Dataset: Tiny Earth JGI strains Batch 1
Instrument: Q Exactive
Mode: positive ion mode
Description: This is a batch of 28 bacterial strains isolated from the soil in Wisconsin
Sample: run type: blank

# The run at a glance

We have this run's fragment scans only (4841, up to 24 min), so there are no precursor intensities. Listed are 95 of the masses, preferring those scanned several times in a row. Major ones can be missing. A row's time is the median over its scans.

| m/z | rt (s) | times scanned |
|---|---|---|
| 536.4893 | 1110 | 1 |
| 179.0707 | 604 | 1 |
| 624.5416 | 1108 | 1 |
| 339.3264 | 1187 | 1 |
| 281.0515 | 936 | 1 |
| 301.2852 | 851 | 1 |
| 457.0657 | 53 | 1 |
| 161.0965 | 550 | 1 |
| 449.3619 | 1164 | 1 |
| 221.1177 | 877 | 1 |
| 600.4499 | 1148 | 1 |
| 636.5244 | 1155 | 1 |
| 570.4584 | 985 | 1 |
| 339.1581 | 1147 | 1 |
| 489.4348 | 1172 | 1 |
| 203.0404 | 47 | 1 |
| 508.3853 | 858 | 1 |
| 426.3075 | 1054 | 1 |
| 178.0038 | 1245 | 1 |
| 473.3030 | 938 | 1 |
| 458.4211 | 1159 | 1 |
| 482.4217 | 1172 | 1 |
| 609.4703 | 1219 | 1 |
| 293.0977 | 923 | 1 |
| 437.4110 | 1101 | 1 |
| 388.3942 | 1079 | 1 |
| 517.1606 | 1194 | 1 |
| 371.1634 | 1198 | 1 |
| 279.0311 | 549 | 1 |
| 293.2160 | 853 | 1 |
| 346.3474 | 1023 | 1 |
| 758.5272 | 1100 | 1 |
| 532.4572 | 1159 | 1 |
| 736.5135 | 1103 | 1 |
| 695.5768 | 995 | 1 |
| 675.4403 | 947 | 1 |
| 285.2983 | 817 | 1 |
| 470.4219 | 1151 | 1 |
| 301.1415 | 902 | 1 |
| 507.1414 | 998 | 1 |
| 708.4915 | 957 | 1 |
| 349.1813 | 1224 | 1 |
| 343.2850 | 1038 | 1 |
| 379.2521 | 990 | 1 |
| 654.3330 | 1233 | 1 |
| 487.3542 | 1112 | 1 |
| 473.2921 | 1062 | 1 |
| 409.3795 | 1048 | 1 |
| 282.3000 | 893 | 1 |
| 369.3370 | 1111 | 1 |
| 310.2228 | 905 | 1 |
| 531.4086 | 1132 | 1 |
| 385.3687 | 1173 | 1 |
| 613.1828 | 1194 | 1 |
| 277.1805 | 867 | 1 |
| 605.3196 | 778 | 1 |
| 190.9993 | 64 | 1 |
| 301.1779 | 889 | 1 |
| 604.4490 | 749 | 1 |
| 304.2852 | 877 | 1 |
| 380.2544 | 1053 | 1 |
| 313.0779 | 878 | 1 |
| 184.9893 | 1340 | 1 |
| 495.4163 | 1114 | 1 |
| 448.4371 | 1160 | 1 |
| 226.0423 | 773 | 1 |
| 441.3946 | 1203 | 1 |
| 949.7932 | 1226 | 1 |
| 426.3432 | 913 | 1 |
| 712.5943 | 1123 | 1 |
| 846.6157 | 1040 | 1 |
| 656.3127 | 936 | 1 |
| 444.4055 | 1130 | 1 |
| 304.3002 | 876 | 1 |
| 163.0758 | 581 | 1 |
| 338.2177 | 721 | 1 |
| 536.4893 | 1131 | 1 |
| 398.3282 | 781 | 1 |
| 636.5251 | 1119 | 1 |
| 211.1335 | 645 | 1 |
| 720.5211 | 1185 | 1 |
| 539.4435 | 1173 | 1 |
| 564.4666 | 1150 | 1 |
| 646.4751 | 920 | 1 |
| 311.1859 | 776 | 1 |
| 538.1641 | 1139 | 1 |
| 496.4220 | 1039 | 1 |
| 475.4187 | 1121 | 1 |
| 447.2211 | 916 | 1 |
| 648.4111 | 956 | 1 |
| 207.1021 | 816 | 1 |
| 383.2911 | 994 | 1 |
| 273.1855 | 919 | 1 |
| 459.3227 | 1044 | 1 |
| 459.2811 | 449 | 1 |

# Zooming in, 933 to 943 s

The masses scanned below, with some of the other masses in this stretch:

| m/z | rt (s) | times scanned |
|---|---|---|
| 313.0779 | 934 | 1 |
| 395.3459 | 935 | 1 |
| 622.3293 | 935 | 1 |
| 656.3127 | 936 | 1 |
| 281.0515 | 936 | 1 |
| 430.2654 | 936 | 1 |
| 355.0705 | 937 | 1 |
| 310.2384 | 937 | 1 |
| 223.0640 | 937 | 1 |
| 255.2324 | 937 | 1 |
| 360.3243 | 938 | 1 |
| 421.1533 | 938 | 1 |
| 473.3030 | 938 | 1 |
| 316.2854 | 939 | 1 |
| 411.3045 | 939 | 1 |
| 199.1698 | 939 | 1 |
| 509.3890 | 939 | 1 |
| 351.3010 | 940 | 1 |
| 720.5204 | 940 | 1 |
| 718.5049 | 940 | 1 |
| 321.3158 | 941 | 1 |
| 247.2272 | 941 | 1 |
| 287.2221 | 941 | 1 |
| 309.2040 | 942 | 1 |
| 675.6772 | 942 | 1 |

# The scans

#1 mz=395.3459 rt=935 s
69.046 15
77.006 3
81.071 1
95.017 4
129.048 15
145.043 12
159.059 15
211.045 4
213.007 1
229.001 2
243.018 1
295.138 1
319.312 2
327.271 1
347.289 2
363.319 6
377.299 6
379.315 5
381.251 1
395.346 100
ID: Neutral losses: CH4O to 363.319. Small ions: 69.046 C3H5N2+. Formula: undetermined. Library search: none.

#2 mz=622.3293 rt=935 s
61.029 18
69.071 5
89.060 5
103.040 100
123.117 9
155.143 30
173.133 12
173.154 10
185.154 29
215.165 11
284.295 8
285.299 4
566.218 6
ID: Small ions: 173.133 C13H17+, 123.117 C9H15+, 103.040 C4H7O3+, 89.060 C4H9O2+, 61.029 C2H5O2+. Ranked ion formulas (unconfirmed): C25H52NO16+, score 0.41. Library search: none.

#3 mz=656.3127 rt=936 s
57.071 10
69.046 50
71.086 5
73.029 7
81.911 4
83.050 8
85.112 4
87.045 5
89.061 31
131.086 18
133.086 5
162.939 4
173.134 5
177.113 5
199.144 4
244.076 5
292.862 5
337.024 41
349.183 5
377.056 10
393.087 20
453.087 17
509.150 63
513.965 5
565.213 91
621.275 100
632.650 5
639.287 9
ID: Small ions: 173.134 C13H17+, 131.086 C10H11+, 89.061 C4H9O2+, 83.050 C5H7O+, 73.029 C3H5O2+, 69.046 C3H5N2+, 57.071 C4H9+. Commonly read as 89.061 (polyethylene glycol unit), though other structures fit. Formula: undetermined. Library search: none.

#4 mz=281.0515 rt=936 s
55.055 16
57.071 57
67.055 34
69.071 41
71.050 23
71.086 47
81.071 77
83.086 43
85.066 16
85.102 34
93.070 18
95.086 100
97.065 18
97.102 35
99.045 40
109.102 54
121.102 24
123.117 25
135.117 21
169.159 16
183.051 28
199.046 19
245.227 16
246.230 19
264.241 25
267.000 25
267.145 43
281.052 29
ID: Small ions: 71.086 C5H11+, 71.050 C4H7O+, 69.071 C5H9+, 67.055 C5H7+, 57.071 C4H9+, 55.055 C4H7+. Formula: undetermined. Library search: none.

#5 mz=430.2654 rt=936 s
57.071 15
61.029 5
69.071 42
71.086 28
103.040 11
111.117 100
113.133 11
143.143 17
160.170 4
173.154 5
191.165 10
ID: Ranked ion formulas (unconfirmed): C18H40NO10+, score 0.61. Top candidate: [M+NH4]+ of C18H36O10. Assuming C18H40NO10+: peaks explained: 191.165 C10H23O3+, 173.154 C10H21O2+, 160.170 C9H22NO+, 143.143 C9H19O+, 113.133 C8H17+, 111.117 C8H15+, 103.040 C4H7O3+, 71.086 C5H11+, 69.071 C5H9+, 61.029 C2H5O2+, 57.071 C4H9+. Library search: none.

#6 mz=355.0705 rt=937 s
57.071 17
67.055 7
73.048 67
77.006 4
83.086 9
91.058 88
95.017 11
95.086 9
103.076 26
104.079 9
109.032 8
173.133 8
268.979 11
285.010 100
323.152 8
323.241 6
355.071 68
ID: Small ions: 103.076 C5H11O2+, 95.086 C7H11+, 83.086 C6H11+, 67.055 C5H7+. Formula: undetermined. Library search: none.

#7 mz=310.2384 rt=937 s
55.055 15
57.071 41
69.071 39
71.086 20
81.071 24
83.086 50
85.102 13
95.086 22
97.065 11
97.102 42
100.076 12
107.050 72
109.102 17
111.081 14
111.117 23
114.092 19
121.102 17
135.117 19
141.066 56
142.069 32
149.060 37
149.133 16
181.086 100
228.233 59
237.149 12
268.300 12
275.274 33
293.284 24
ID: Best ion formula, uncertain: C18H32NO3+. Estimated probability 0.84.
Peak assignments:
  55.055: C4H7+
  57.071: C4H9+
  69.071: C5H9+
  71.086: C5H11+
  81.071: C6H9+
  83.086: C6H11+
  85.102: C6H13+
  95.086: C7H11+
  97.065: C6H9O+
  97.102: C7H13+
  107.050: C7H7O+
  109.102: C8H13+
  111.081: C7H11O+ (C11H21NO2 lost)
  111.117: C8H15+ (C10H17NO3 lost)
  121.102: C9H13+ (C9H19NO3 lost)
  135.117: C10H15+ (C8H17NO3 lost)
  149.060: C9H9O2+
  149.133: C11H17+ (C7H15NO3 lost)
  181.086: C10H13O3+ (C8H19N lost)
  228.233: C14H30NO+ (C4H2O2 lost)
  237.149: C14H21O3+ (C4H11N lost)

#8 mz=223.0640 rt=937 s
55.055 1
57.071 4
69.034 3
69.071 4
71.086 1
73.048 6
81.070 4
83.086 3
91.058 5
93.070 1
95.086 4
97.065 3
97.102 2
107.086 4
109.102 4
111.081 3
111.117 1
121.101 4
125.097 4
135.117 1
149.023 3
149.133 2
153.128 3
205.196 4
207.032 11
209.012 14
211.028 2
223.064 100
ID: Small ions: 125.097 C8H13O+, 111.081 C7H11O+, 107.086 C8H11+, 97.102 C7H13+, 97.065 C6H9O+, 95.086 C7H11+, 93.070 C7H9+, 83.086 C6H11+, 81.070 C6H9+, 71.086 C5H11+, 69.071 C5H9+, 69.034 C4H5O+, 57.071 C4H9+. Formula: undetermined. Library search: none.

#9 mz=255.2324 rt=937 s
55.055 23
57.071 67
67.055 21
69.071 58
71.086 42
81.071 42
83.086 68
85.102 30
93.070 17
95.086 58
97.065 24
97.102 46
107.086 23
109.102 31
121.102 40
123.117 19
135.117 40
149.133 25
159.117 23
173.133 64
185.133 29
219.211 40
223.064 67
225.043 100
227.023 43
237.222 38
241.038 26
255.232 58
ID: Ion formula C16H31O2+; adduct and structure open. Estimated probability 1.00.
Peak assignments:
  55.055: C4H7+
  57.071: C4H9+ (C12H22O2 lost)
  67.055: C5H7+ (C11H24O2 lost)
  69.071: C5H9+ (C11H22O2 lost)
  71.086: C5H11+ (C11H20O2 lost)
  81.071: C6H9+ (C10H22O2 lost)
  83.086: C6H11+ (C10H20O2 lost)
  85.102: C6H13+ (C10H18O2 lost)
  93.070: C7H9+
  95.086: C7H11+ (C9H20O2 lost)
  97.065: C6H9O+ (C10H22O lost)
  97.102: C7H13+ (C9H18O2 lost)
  107.086: C8H11+
  109.102: C8H13+ (C8H18O2 lost)
  121.102: C9H13+
  123.117: C9H15+ (C7H16O2 lost)
  135.117: C10H15+
  219.211: C16H27+ (2 H2O lost)
  237.222: C16H29O+ (H2O lost)
  255.232: precursor

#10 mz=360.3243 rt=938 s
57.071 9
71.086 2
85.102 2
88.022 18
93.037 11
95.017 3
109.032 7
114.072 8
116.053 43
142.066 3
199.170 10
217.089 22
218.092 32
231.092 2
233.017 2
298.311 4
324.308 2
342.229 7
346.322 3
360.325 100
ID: Small ions: 142.066 C10H8N+, 71.086 C5H11+, 57.071 C4H9+. Formula: undetermined. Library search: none.

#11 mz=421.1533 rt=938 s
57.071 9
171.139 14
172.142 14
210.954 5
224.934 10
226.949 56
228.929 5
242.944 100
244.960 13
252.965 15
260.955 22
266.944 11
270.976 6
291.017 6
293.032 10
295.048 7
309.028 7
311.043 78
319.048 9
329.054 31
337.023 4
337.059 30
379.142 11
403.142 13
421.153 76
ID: Neutral losses: C2H2O to 379.142. Small ions: 171.139 C10H19O2+, 57.071 C4H9+. Formula: undetermined. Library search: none.

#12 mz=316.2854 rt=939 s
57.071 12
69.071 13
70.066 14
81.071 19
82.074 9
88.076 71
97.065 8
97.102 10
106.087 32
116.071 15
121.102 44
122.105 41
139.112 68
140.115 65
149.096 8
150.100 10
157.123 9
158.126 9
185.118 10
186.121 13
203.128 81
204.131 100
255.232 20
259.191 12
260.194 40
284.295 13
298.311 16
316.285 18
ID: Best ion formula, uncertain: C18H38NO3+.

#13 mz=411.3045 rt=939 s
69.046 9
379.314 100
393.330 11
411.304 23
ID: Small ions: 69.046 C3H5N2+. Ranked ion formulas (unconfirmed): C23H43N2O2S+, score 0.14. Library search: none.

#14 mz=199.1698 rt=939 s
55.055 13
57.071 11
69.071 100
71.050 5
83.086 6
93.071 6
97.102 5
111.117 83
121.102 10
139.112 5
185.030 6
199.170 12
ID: Ion C12H23O2+, likely [M+H]+ of C12H22O2; structure open. Estimated probability 0.88.
Peak assignments:
  55.055: C4H7+ (C8H16O2 lost)
  57.071: C4H9+ (C8H14O2 lost)
  69.071: C5H9+ (C7H14O2 lost)
  71.050: C4H7O+ (C8H16O lost)
  83.086: C6H11+ (C6H12O2 lost)
  93.071: C7H9+
  97.102: C7H13+ (C5H10O2 lost)
  111.117: C8H15+ (C4H8O2 lost)
  121.102: C9H13+
  139.112: C9H15O+ (C3H8O lost)
  199.170: precursor

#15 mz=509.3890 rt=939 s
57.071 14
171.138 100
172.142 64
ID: Ion C26H54NO8+, likely [M+NH4]+ of C26H50O8; structure open. The selected precursor is its M+1 isotope peak. Estimated probability 0.91.

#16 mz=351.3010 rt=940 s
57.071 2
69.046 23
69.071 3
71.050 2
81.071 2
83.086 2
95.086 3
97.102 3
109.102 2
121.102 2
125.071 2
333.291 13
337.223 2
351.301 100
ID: Ion C21H39N2O2+, likely [M+H]+ of C21H38N2O2; structure open. Estimated probability 0.77.
Peak assignments:
  57.071: C4H9+
  69.046: C3H5N2+
  69.071: C5H9+
  81.071: C6H9+
  83.086: C6H11+
  95.086: C7H11+
  97.102: C7H13+
  109.102: C8H13+
  121.102: C9H13+
  125.071: C6H9N2O+
  333.291: C21H37N2O+ (H2O lost)
  351.301: precursor

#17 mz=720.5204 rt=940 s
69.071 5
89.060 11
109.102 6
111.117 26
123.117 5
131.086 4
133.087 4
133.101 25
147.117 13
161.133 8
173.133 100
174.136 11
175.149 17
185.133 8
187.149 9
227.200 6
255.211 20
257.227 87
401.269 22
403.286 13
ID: Ion C45H70NO6+, likely [M+NH4]+ of C45H66O6; structure open. Estimated probability 0.93.
Peak assignments:
  69.071: C5H9+
  109.102: C8H13+
  111.117: C8H15+
  123.117: C9H15+
  131.086: C10H11+
  133.101: C10H13+
  147.117: C11H15+
  161.133: C12H17+
  173.133: C13H17+
  175.149: C13H19+
  185.133: C14H17+
  187.149: C14H19+
  257.227: C19H29+
  403.286: C25H39O4+

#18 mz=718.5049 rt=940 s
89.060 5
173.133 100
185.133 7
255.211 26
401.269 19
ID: Tentatively CC(C)c1ccc2c(c1)CCC1C(C)(C(=O)OCC(CO)(CO)COC(=O)C3(C)CCCC4(C)c5ccc(C(C)C)cc5CCC34)CCCC21C or a related isomer (C45H64O6, [M+NH4]+). Estimated probability 0.53.
Chance of each structure for C45H64O6 [M+NH4]+:
  0.47 CC(C)c1ccc2c(c1)CCC1C(C)(C(=O)OCC(CO)(CO)COC(=O)C3(C)CCCC4(C)c5ccc(C(C)C)cc5CCC34)CCCC21C
  0.10 CC(C)c1ccc2c(c1)CCC1CC(C)(C(=O)OCC(CO)(CO)COC(=O)C3(C)CCC4(C)c5ccc(C(C)C)cc5CCC4C3)CCC21C
  0.06 CC(C)c1ccc2c(c1)CCC1C(C)C(C(=O)OCC(CO)(CO)COC(=O)C3(C)CCCC4(C)c5ccc(C(C)C)cc5CCC34)CCC21C
  0.37 not listed
Peak assignments:
  173.133: C13H17+
  185.133: C14H17+
  255.211: C19H27+
  401.269: C25H37O4+

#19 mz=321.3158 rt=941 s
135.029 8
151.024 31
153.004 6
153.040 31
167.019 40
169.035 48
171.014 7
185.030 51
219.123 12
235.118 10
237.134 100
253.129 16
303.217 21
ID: Ion formula C22H41O+; adduct and structure open. Much of the strong signal is not assigned to this ion.

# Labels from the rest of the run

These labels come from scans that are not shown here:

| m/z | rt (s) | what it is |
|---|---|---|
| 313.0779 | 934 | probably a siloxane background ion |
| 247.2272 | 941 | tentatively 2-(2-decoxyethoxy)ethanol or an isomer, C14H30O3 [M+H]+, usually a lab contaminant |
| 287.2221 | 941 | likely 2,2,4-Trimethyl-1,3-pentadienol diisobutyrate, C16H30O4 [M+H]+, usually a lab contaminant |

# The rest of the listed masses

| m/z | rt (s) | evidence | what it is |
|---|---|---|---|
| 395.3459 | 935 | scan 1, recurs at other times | unassigned (perhaps background, or a peak's tail) |
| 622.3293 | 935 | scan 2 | unassigned |
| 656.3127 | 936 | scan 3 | unassigned |
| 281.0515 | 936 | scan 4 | unassigned |
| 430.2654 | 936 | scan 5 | unassigned |
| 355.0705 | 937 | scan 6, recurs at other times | unassigned (perhaps background, or a peak's tail) |
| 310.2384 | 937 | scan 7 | tentatively C18H32NO3+ |
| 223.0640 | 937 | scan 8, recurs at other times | unassigned (perhaps background, or a peak's tail) |
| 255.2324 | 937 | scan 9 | C16H31O2+ |
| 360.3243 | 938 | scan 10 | unassigned |
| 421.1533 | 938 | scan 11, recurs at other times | unassigned (perhaps background, or a peak's tail) |
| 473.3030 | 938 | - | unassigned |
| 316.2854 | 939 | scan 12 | tentatively C18H38NO3+ |
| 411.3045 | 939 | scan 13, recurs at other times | unassigned (perhaps background, or a peak's tail) |
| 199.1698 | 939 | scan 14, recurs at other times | probably C12H22O2 [M+H]+ (perhaps background, or a peak's tail) |
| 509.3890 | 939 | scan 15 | perhaps an isotope peak of C26H54NO8+ |
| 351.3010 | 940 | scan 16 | probably C21H38N2O2 [M+H]+ |
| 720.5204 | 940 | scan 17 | probably C45H66O6 [M+NH4]+ |
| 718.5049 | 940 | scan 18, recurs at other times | tentatively CC(C)c1ccc2c(c1)CCC1C(C)(C(=O)OCC(CO)(CO)COC(=O)C3(C)CCCC4(C)c5ccc(C(C)C)cc5CCC34)CCCC21C or an isomer, C45H64O6 [M+NH4]+ (perhaps background, or a peak's tail) |
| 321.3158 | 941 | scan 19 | probably C22H41O+ (the spectrum may be mixed) |
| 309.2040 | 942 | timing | probably [M+Na]+ of the molecule that gives 287.2221 (C16H30O4), usually a lab contaminant |
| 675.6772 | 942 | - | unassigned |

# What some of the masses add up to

- At 941 s, 2 masses probably come from one molecule, likely 2,2,4-Trimethyl-1,3-pentadienol diisobutyrate (C16H30O4), usually a lab contaminant: 287.2221 [M+H]+ and 309.2040 [M+Na]+.